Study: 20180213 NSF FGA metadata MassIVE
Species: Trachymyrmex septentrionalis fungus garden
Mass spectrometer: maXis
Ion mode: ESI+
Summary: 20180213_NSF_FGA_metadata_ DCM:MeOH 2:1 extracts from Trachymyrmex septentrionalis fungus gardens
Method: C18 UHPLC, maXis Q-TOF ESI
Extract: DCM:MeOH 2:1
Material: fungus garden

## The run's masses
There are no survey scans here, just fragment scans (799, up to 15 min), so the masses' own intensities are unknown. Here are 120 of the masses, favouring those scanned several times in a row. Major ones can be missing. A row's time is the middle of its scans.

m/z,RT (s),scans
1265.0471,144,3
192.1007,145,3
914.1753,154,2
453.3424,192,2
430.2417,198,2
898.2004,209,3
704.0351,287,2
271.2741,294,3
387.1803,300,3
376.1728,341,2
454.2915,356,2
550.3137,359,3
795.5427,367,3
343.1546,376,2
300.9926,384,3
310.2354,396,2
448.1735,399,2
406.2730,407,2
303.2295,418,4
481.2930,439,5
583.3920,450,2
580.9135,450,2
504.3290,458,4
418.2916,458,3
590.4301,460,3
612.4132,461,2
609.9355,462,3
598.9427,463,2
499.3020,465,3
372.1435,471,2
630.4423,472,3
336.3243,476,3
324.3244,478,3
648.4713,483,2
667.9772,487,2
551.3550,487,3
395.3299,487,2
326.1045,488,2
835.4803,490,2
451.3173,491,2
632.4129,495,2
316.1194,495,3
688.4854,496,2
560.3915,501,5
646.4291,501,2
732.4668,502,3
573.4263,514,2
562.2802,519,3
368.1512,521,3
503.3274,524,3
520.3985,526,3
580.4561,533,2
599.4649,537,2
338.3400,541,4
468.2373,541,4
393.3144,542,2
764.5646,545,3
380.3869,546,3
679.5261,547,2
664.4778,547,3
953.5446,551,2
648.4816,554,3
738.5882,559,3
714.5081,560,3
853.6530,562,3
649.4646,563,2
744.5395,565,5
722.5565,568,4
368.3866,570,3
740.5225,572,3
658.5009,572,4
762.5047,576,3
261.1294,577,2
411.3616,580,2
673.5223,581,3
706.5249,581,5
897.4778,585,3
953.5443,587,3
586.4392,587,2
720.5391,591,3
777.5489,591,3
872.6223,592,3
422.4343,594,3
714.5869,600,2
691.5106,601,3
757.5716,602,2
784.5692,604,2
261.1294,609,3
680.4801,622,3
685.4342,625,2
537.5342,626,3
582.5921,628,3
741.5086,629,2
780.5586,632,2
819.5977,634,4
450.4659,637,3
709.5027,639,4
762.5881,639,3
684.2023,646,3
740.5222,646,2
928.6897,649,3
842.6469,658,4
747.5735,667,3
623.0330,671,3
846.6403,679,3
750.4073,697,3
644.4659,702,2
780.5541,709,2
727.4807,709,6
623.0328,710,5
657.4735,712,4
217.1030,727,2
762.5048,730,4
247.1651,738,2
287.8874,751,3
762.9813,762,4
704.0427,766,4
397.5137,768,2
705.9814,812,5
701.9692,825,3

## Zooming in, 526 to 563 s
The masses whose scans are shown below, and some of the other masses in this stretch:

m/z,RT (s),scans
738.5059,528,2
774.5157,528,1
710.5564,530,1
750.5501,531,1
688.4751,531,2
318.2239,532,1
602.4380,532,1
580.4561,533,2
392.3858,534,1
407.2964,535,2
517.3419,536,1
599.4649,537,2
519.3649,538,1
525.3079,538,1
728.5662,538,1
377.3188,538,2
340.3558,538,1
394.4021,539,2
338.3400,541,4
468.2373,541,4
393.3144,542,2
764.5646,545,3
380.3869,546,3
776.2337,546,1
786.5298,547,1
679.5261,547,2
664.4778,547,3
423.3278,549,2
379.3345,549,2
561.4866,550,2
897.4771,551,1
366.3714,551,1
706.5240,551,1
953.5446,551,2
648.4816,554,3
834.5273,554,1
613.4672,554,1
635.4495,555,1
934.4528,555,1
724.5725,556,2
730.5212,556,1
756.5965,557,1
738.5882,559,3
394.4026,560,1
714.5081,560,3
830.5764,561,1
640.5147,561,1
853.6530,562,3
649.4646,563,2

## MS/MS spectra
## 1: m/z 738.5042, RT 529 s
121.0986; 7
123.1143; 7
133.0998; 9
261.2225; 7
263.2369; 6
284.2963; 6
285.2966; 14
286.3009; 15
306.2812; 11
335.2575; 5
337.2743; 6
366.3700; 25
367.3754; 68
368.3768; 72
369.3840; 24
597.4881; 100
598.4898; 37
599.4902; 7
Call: [M+H]+ of PE 36:5, C41H72NO8P (rule-based lipid annotation).

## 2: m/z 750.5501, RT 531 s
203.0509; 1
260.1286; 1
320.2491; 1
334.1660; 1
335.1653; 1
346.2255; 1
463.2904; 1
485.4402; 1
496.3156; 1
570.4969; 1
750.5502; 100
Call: Tentative composition C41H77NNaO9+. This ion alone may not settle the call. (p = 0.61)

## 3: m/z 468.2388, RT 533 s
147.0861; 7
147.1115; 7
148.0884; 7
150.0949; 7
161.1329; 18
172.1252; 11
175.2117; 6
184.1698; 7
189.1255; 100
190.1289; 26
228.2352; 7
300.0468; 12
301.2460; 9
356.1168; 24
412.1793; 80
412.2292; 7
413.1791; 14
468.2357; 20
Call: By mass alone: 161.1329 C12H17+, 147.1115 C6H15N2O2+. No confident formula. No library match.

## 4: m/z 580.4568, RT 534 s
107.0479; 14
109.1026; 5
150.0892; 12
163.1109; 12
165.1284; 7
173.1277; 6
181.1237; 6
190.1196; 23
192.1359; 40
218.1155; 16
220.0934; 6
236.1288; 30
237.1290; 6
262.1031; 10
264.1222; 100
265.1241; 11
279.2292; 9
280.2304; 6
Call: Tentative composition C34H62NO6+. This ion alone may not settle the call. (p = 0.64)

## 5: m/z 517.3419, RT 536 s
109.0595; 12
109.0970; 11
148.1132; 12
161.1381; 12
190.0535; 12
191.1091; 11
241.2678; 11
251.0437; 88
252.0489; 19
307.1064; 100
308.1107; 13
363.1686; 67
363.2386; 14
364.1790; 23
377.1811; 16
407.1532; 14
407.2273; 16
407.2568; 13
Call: The ion is C31H50O4P+. A better scan would help confirm this. Much of the strong signal is not assigned to this ion.

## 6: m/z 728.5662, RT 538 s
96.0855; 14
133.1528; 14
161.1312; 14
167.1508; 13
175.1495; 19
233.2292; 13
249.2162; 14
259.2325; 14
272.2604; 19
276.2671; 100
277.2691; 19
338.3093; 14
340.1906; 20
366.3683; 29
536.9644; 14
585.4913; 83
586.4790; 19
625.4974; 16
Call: Tentative composition C41H78NO9+. (p = 0.84) Class: Sphingolipids.

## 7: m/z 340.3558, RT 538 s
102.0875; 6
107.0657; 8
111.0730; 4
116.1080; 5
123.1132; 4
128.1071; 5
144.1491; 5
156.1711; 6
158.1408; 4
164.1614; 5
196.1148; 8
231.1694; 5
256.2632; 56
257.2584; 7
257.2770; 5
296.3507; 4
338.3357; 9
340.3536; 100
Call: Ion C22H46NO+, likely [M+H]+ of C22H45NO; structure open. (p = 0.92).
Chance of each structure for C22H45NO [M+H]+:
- N-hexylhexadecanamide, CCCCCCCCCCCCCCCC(=O)NCCCCCC, p=46%
- other, p=54%

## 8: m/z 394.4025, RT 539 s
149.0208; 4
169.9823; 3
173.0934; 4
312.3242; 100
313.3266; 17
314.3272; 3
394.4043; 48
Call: Ion C26H52NO+, likely [M+H]+ of C26H51NO; structure open. A better scan would help confirm this. (p = 0.91).
Chance of each structure for C26H51NO [M+H]+:
- CCCCCCCCCCCCCCCCCCCC(=O)NC1CCCCC1 (in silico), p=11%
- other, p=89%

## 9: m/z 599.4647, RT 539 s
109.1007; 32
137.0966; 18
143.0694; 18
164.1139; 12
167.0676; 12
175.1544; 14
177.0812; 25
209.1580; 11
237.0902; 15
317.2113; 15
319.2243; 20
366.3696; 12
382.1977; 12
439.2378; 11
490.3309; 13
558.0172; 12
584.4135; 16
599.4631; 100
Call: By mass alone: 137.0966 C9H13O+, 109.1007 C8H13+. No confident formula. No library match.

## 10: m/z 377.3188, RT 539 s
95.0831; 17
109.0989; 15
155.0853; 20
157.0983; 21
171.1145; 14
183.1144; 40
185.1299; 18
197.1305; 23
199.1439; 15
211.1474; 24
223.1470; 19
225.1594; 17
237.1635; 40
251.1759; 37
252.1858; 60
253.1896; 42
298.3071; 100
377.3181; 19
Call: Tentative composition C28H41+. A better scan would help confirm this. Much of the strong signal is not assigned to this ion.

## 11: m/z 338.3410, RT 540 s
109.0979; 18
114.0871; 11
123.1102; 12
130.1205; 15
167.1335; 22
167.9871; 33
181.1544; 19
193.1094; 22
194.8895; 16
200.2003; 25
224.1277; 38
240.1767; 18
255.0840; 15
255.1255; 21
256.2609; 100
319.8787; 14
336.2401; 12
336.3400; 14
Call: Tentative composition C22H44NO+. Much of the strong signal is not assigned to this ion.

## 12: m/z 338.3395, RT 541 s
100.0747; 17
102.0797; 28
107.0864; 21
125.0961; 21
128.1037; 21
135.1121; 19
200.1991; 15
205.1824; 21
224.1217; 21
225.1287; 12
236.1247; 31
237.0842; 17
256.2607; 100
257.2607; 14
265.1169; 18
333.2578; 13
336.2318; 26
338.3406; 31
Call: Tentative composition C22H44NO+. A better scan would help confirm this. Much of the strong signal is not assigned to this ion.

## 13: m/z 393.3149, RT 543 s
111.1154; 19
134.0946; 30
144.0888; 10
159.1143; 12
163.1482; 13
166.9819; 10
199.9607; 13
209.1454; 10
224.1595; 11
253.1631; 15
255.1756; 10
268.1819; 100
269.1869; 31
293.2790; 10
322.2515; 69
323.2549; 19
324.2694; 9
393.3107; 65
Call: Tentative composition C28H41O+. A better scan would help confirm this. Much of the strong signal is not assigned to this ion.

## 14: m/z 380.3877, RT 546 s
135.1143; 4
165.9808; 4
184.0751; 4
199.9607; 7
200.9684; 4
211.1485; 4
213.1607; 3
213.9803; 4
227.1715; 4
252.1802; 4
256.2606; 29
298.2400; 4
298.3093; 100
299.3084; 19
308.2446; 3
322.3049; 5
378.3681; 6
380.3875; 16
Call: The ion is C25H50NO+. A better scan would help confirm this. (p = 0.94)

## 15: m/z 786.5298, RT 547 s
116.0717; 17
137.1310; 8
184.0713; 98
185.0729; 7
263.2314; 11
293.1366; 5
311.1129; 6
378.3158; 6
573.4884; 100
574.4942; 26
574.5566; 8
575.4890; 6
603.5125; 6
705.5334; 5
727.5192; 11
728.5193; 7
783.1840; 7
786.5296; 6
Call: Likely the lipid PS 36:3 (C42H76NO10P, [M+H]+). (p = 0.84)

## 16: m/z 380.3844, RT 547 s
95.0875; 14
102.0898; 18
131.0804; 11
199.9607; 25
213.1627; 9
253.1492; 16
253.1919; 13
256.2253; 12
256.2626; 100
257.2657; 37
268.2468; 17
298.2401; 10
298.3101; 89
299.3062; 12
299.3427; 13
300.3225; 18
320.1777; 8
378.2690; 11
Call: The ion is C25H50NO+. A better scan would help confirm this. Much of the strong signal is not assigned to this ion.

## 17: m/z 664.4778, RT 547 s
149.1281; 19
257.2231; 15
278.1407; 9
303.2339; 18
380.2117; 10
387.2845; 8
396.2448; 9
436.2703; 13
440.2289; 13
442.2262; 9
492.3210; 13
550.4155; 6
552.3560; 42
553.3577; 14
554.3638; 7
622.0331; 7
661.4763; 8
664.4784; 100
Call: Tentative composition C38H66NO8+.

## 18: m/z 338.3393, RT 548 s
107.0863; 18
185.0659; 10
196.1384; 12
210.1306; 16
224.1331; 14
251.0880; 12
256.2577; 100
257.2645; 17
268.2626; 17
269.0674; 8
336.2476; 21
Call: The ion is C22H44NO+. A better scan would help confirm this. Much of the strong signal is not assigned to this ion.

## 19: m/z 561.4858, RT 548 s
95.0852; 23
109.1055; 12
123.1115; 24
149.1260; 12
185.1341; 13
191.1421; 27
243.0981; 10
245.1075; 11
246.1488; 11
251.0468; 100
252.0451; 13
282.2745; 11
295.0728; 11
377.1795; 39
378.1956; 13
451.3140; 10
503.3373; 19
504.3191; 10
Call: Tentative composition C36H65O4+. Much of the strong signal is not assigned to this ion.

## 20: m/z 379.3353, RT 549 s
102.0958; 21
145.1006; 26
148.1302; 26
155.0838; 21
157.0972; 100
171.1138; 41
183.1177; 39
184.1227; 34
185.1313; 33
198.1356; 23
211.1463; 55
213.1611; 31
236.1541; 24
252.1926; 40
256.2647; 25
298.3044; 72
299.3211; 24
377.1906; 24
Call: By mass alone: 145.1006 C11H13+. No confident formula. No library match.

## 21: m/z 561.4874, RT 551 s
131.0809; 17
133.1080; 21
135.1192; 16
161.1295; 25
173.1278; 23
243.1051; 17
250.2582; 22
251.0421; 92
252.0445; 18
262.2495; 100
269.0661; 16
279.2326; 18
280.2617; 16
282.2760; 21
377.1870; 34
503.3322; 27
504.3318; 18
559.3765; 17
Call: Tentative composition C36H65O4+. The call may need more than this one scan. Much of the strong signal is not assigned to this ion.

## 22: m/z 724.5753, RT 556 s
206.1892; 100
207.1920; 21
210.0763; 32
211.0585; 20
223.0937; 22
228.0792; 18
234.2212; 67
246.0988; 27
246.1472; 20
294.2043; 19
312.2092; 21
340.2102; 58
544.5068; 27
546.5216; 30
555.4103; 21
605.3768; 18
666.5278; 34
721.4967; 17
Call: Ion C42H78NO8+, likely [M+H]+ of C42H77NO8; structure open. A better scan would help confirm this. (p = 0.82)

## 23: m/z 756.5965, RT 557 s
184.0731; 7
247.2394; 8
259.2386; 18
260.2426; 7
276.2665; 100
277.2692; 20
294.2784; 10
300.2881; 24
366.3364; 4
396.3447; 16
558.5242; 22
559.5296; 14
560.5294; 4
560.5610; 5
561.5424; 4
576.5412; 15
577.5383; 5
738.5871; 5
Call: Ion C43H82NO9+, likely [M+H]+ of C43H81NO9; structure open. (p = 0.97) Class: Sphingolipids.

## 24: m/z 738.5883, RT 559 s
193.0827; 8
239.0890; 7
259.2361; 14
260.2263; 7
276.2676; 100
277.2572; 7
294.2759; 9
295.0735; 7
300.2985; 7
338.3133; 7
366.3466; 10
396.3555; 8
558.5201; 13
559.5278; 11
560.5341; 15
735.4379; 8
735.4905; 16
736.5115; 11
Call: Appears at about the same time as scan 23, and the two masses fit one molecule, C43H81NO9, as [M+H]+ there and [M+H-H2O]+ here. Going by this scan only: Likely the lipid HexCer 37:3;O2 (C43H79NO8, [M+H]+). (p = 0.81)

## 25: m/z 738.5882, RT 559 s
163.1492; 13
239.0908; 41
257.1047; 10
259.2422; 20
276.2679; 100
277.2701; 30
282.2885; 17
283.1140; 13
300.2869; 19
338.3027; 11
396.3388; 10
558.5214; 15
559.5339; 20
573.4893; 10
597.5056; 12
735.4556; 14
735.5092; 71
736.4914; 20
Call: Appears at about the same time as scan 23, and the two masses fit one molecule, C43H81NO9, as [M+H]+ there and [M+H-H2O]+ here. So this ion is probably C43H80NO8+.

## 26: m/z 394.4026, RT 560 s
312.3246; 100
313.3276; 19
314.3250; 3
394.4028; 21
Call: Ion C26H52NO+, likely [M+H]+ of C26H51NO; structure open. (p = 0.94).
Chance of each structure for C26H51NO [M+H]+:
- CCCCCCCCCCCCCCCCCCCC(=O)NC1CCCCC1 (in silico), p=17%
- other, p=83%

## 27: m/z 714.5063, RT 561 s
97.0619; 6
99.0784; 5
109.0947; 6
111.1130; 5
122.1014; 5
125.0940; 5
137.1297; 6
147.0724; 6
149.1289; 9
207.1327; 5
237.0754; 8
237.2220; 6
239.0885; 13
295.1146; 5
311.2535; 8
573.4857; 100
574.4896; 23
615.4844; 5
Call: phosphatidylethanolamine; PE 34:3; C39H72NO8P; [M+H]+.

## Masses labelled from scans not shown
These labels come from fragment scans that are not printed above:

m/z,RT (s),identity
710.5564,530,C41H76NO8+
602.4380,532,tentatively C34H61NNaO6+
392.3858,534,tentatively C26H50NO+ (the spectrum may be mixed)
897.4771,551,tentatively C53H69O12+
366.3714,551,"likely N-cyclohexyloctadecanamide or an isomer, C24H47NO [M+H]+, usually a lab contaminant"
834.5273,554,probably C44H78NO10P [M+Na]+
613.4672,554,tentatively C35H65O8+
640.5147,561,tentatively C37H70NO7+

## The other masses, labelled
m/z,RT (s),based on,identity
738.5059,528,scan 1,"PE 36:5, C41H72NO8P [M+H]+"
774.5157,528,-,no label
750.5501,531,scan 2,tentatively C41H77NNaO9+
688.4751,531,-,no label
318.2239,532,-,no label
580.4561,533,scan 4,tentatively C34H62NO6+
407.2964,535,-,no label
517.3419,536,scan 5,probably C31H50O4P+ (the spectrum may be mixed)
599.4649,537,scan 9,no label
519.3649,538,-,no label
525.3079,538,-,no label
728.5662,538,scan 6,tentatively C41H78NO9+
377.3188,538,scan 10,tentatively C28H41+ (the spectrum may be mixed)
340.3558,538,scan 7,probably C22H45NO [M+H]+
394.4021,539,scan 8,probably C26H51NO [M+H]+
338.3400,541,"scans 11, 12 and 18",tentatively C22H44NO+ (the spectrum may be mixed)
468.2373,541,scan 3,no label
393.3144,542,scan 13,tentatively C28H41O+ (the spectrum may be mixed)
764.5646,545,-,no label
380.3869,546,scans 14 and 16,probably C25H50NO+
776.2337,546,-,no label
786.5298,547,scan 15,"likely PS 36:3, C42H76NO10P [M+H]+"
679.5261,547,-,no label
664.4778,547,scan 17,tentatively C38H66NO8+
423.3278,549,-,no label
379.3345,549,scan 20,no label
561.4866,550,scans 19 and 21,tentatively C36H65O4+ (the spectrum may be mixed)
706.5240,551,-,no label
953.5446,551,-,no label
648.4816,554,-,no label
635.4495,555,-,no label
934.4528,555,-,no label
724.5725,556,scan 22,probably C42H77NO8 [M+H]+
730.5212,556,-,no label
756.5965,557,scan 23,probably C43H81NO9 [M+H]+
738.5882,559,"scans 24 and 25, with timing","likely HexCer 37:3;O2, C43H79NO8 [M+H]+, though it may just be [M+H-H2O]+ of the molecule that gives 756.5965 (C43H81NO9)"
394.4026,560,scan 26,probably C26H51NO [M+H]+
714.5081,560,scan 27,"PE 34:3, C39H72NO8P [M+H]+"
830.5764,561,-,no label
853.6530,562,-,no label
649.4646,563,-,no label